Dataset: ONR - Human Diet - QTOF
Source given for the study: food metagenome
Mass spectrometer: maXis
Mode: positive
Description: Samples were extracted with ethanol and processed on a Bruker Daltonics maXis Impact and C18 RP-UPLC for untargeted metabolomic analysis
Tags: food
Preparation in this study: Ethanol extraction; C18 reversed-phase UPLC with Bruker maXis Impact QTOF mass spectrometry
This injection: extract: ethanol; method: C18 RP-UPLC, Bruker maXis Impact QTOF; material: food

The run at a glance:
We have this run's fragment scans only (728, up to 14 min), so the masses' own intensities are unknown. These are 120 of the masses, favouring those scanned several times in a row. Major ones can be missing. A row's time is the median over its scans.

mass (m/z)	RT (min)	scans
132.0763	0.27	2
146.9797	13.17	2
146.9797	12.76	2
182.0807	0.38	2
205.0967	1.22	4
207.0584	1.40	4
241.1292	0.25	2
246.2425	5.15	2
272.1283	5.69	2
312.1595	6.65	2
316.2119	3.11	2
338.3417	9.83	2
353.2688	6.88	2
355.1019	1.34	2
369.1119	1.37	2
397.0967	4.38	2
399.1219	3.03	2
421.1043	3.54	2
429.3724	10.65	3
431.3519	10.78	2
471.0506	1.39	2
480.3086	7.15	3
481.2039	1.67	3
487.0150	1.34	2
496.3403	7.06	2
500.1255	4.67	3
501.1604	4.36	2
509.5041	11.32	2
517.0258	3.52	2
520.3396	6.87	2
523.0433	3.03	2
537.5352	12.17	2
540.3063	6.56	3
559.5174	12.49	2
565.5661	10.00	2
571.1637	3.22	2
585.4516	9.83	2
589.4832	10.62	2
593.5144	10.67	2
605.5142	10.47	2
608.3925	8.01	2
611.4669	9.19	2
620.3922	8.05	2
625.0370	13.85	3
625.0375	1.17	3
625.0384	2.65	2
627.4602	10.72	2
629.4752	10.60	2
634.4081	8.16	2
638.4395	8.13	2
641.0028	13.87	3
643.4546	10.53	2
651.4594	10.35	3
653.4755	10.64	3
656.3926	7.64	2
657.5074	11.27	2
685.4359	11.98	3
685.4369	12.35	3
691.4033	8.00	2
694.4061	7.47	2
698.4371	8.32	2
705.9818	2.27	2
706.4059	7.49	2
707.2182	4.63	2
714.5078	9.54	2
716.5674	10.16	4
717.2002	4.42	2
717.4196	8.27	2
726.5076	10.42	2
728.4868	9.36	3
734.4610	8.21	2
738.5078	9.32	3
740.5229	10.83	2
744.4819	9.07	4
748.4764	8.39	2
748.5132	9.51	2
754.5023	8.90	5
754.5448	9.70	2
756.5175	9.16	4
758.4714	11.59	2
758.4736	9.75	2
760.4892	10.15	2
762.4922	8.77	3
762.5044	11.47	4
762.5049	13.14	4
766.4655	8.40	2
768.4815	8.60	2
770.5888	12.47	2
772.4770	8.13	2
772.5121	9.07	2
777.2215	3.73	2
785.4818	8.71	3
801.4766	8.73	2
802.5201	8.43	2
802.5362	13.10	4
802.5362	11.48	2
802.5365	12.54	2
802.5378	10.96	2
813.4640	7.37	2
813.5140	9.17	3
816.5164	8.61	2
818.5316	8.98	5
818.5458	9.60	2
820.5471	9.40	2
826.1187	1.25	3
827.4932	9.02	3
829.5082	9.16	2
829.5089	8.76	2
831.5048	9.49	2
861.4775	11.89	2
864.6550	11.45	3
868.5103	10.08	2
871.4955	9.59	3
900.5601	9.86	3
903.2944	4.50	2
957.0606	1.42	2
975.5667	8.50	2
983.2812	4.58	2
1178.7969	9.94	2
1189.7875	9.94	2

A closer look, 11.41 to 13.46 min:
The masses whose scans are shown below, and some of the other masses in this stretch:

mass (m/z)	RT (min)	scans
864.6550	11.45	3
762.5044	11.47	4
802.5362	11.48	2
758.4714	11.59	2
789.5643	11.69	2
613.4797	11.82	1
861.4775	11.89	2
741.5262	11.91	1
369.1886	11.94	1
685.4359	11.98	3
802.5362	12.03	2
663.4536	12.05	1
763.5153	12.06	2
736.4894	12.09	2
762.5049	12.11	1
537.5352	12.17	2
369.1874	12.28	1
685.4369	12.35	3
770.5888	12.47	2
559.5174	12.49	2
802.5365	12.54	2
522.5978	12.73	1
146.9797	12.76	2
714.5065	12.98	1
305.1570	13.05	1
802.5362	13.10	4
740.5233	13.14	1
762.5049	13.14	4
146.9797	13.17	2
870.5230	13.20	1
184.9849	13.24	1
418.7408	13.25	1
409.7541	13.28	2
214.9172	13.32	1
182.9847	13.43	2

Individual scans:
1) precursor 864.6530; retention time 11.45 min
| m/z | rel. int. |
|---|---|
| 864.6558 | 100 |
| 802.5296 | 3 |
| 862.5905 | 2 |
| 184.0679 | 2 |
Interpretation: The ion is C48H91NNaO10+. This ion alone may not settle the call.

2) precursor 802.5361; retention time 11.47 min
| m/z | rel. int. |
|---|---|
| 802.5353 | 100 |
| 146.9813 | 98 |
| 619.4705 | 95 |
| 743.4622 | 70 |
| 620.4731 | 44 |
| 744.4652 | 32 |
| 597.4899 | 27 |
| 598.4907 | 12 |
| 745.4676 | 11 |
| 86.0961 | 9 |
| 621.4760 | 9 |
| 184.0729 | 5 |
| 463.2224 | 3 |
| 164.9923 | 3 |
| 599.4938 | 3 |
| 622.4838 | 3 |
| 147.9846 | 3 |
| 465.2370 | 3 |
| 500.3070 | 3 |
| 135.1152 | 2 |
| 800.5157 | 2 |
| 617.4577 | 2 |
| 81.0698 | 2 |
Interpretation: The ion is C44H78NNaO8P+. Confidence 0.98. Class: Glycerophospholipids.
Assigned peaks: 802.5353: C44H78NNaO8P+ precursor; 743.4622: C41H69NaO8P+ (C3H9N lost); 146.9813: C2H5NaO4P+; 86.0961: C5H12N+

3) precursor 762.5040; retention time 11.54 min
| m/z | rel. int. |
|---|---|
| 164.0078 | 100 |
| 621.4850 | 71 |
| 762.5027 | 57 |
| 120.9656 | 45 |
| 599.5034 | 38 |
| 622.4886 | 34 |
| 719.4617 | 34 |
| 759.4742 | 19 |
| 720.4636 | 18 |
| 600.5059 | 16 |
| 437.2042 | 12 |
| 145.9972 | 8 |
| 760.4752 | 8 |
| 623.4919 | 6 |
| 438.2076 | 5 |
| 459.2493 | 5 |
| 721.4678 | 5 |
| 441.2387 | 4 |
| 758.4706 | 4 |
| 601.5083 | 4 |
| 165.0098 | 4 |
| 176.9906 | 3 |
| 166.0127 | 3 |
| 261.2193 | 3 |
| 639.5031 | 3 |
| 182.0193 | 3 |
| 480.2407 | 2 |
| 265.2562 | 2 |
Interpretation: Ion C41H74NNaO8P+, likely [M+Na]+ of C41H74NO8P; structure open. Confidence 0.92.
Assigned peaks: 762.5027: C41H74NNaO8P+ precursor; 719.4617: C39H69NaO8P+ (C2H5N lost); 599.5034: C39H67O4+; 459.2493: C23H40O7P+; 441.2387: C23H38O6P+; 437.2042: C21H35NaO6P+; 164.0078: C2H8NNaO4P+; 145.9972: C2H6NNaO3P+

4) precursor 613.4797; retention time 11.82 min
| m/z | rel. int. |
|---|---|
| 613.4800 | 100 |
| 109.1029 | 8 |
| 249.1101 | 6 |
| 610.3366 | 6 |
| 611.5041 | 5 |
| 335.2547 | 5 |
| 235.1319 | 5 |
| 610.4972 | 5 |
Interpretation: Ion formula probably C37H66NaO5+.

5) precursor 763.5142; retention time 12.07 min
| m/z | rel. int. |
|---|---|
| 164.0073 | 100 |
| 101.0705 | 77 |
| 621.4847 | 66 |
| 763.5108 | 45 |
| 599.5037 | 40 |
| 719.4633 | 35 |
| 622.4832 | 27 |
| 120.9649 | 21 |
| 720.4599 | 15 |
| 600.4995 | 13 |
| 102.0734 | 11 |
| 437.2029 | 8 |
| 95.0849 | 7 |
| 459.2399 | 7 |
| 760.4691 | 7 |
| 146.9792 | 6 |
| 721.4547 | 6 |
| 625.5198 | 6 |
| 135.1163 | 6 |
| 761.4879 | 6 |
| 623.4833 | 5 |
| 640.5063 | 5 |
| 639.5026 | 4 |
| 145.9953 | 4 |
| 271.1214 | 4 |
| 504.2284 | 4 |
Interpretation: Small ions: 135.1163 C10H15+, 101.0705 C4H9N2O+, 95.0849 C7H11+.

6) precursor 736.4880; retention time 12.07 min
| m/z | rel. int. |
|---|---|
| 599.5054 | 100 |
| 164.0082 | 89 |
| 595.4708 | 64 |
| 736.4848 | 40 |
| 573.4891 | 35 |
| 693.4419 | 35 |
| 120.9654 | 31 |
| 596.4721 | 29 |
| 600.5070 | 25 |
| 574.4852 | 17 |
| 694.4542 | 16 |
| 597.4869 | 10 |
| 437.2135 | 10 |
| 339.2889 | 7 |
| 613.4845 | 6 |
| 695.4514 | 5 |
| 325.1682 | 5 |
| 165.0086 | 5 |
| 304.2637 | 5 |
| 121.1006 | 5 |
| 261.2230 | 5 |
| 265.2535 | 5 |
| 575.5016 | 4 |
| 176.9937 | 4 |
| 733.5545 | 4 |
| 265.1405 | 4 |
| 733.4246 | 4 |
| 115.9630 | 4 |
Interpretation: The ion is C39H72NNaO8P+. Confidence 0.99. Class: Glycerophospholipids.
Assigned peaks: 736.4848: C39H72NNaO8P+ precursor; 694.4542: C37H68NaO8P+•; 693.4419: C37H67NaO8P+ (C2H5N lost); 339.2889: C21H39O3+; 304.2637: C20H34NO+; 265.1405: C13H22NaO4+; 164.0082: C2H8NNaO4P+; 121.1006: C9H13+

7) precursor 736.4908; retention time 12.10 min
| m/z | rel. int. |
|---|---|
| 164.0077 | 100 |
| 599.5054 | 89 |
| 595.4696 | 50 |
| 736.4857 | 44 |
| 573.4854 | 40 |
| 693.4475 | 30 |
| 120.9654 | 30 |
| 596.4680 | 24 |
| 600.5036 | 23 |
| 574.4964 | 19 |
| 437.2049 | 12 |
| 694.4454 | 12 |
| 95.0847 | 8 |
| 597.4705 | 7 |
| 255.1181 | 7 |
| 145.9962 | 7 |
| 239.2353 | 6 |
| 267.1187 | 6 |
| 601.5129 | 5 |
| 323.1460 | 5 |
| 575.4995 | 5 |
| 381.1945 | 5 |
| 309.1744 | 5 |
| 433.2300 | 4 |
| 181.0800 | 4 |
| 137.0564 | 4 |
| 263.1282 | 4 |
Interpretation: Ion C39H72NNaO8P+, likely [M+Na]+ of C39H72NO8P; structure open. Confidence 0.98. Class: Glycerophospholipids.
Assigned peaks: 736.4857: C39H72NNaO8P+ precursor; 693.4475: C37H67NaO8P+ (C2H5N lost); 601.5129: C37H70NaO4+; 437.2049: C21H35NaO6P+; 433.2300: C19H39NaO7P+; 267.1187: C12H20NaO5+; 239.2353: C16H31O+; 164.0077: C2H8NNaO4P+; 137.0564: C6H10NaO2+; 95.0847: C7H11+

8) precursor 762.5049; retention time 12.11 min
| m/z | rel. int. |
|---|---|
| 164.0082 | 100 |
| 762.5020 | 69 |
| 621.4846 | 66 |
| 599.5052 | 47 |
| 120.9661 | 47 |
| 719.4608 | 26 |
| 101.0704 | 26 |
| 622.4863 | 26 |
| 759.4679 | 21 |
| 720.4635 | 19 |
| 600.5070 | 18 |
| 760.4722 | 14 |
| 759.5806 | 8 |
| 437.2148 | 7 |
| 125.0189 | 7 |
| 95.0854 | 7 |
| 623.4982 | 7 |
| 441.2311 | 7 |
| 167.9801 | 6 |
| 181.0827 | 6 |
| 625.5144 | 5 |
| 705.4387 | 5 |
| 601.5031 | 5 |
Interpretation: Ion C41H74NNaO8P+, likely [M+Na]+ of C41H74NO8P; structure open.

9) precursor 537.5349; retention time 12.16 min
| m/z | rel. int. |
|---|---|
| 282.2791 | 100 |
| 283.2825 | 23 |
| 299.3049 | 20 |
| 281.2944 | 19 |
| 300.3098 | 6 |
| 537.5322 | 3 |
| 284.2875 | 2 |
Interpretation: Tentatively N-[2-(hexadecanoylamino)ethyl]hexadecanamide, CCCCCCCCCCCCCCCC(=O)NCCNC(=O)CCCCCCCCCCCCCCC or a related isomer (C34H68N2O2, [M+H]+). Confidence 0.68. Class: Fatty Acyls.
Assigned peaks: 537.5322: C34H69N2O2+ precursor; 299.3049: C18H39N2O+; 282.2791: C18H36NO+; 281.2944: C18H37N2+

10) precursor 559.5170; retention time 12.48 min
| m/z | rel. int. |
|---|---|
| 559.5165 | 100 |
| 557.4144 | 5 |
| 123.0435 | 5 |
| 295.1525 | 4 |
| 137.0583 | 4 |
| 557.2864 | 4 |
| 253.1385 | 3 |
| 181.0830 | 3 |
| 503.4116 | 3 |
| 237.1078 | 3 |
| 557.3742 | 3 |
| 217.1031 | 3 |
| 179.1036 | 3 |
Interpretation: Ion formula probably C36H67N2O2+. This scan alone may not settle the call.

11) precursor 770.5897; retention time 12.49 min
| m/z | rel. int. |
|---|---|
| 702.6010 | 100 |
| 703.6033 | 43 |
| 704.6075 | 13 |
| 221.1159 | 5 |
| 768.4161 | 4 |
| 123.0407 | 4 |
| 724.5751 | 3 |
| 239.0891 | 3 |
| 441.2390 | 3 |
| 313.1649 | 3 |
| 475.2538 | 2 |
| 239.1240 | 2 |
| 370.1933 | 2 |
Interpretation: Ion formula probably C45H81NNaO7+. This ion alone may not settle the call. Confidence 0.63.
Assigned peaks: 221.1159: C13H17O3+

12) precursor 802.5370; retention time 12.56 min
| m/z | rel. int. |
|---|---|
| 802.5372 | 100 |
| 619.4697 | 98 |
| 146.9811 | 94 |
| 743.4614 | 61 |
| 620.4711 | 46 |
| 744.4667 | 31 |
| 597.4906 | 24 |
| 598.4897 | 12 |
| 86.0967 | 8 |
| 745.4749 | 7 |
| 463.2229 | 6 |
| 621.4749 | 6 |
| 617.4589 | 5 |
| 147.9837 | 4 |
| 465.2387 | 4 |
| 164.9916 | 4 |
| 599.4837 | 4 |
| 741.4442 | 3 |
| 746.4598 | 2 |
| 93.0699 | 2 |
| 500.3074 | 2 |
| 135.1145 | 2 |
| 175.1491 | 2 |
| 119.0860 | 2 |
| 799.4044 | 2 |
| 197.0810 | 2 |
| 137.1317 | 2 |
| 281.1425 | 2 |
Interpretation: Ion C44H78NNaO8P+, likely [M+Na]+ of C44H78NO8P; structure open. Confidence 0.91. Class: Glycerophospholipids.
Assigned peaks: 802.5372: C44H78NNaO8P+ precursor; 745.4749: C41H71NaO8P+ (C3H7N lost); 744.4667: C41H70NaO8P+•; 743.4614: C41H69NaO8P+ (C3H9N lost); 598.4897: C33H70NNaO4P+; 146.9811: C2H5NaO4P+; 86.0967: C5H12N+

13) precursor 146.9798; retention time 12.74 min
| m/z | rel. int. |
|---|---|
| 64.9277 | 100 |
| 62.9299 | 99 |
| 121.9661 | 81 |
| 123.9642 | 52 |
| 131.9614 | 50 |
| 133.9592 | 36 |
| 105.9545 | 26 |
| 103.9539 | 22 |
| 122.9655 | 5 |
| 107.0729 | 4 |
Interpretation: Likely inorganic or metal-containing ion. Confidence 0.80.

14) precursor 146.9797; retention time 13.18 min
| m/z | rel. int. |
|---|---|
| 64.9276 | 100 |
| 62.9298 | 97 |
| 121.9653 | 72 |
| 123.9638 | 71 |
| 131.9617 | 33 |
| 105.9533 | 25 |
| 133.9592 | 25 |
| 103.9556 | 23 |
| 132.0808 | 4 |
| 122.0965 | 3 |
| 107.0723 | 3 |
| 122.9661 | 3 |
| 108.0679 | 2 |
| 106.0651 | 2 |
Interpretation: Likely inorganic or metal-containing ion. Confidence 0.80.

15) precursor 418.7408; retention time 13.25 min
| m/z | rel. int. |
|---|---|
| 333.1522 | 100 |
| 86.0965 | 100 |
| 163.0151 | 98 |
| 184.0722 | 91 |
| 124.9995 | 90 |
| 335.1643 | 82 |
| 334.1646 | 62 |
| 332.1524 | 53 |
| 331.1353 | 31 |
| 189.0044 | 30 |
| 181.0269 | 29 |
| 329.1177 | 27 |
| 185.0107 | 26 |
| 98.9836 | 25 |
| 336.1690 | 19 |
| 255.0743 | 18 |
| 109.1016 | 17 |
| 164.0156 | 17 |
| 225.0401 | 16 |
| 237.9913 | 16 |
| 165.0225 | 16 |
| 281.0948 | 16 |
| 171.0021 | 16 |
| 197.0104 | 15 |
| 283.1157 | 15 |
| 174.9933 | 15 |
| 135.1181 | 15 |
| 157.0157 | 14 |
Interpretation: Small ions: 109.1016 C8H13+, 86.0965 C5H12N+.

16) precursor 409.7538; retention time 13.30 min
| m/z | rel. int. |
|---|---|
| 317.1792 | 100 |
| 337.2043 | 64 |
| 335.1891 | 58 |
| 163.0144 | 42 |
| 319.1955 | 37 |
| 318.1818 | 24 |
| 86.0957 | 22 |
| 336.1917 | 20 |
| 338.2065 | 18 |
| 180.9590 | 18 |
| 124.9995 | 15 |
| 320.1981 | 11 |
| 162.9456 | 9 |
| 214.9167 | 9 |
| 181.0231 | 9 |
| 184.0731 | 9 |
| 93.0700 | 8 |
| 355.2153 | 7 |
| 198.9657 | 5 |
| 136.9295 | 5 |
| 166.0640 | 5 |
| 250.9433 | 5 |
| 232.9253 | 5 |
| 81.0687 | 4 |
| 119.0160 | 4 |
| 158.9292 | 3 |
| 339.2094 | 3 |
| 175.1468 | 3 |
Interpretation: Small ions: 93.0700 C7H9+, 86.0957 C5H12N+.

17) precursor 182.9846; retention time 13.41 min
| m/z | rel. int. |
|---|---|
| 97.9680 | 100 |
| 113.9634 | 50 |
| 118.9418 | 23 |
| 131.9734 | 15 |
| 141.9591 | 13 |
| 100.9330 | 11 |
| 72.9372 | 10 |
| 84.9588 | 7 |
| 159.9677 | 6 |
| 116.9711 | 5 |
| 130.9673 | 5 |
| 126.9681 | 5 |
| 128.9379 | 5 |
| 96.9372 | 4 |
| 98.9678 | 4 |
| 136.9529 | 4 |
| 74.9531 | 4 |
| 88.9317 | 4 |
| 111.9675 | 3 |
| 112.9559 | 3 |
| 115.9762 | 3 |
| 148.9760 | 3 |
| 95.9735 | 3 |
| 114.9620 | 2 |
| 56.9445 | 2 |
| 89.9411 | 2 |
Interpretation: Likely inorganic or metal-containing ion. Confidence 0.80.

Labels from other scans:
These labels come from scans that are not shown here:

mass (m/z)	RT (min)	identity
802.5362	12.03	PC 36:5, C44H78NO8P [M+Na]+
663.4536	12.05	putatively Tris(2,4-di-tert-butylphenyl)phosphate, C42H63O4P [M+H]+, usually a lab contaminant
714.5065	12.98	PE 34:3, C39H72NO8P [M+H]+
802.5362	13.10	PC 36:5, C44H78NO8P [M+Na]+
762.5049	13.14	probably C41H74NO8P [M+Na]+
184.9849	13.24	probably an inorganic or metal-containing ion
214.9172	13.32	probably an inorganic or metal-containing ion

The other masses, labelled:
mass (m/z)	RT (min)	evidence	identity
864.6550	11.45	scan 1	probably C48H91NNaO10+
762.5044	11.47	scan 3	probably C41H74NO8P [M+Na]+
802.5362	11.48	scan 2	C44H78NNaO8P+
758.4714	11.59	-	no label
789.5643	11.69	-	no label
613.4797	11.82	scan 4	tentatively C37H66NaO5+
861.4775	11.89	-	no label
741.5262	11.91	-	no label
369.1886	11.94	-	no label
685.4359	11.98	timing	probably [M+Na]+ of the molecule that gives 663.4536 (putatively Tris(2,4-di-tert-butylphenyl)phosphate), usually a lab contaminant
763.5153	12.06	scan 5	no label
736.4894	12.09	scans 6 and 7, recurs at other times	probably C39H72NO8P [M+Na]+ (perhaps background, or a peak's tail)
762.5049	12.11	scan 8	probably C41H74NO8P [M+Na]+
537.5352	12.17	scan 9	tentatively N-[2-(hexadecanoylamino)ethyl]hexadecanamide or an isomer, C34H68N2O2 [M+H]+, usually a lab contaminant
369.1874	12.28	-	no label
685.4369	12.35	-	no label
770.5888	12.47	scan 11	tentatively C45H81NNaO7+
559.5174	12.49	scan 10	tentatively C36H67N2O2+
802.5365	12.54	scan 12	probably C44H78NO8P [M+Na]+
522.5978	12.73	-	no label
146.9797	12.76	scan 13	probably an inorganic or metal-containing ion
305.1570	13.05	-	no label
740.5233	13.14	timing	probably [M+H]+ of the molecule that gives 762.5049 (C41H74NO8P)
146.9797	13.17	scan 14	probably an inorganic or metal-containing ion
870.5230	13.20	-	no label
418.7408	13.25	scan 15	no label
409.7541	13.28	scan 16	no label
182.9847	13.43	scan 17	probably an inorganic or metal-containing ion

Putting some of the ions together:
- At 12.05 min, 2 masses probably come from one molecule, putatively Tris(2,4-di-tert-butylphenyl)phosphate (C42H63O4P), usually a lab contaminant: 663.4536 [M+H]+ and 685.4359 [M+Na]+.
- At 13.14 min, 2 masses probably come from one molecule, C41H74NO8P: 762.5049 [M+Na]+ and 740.5233 [M+H]+.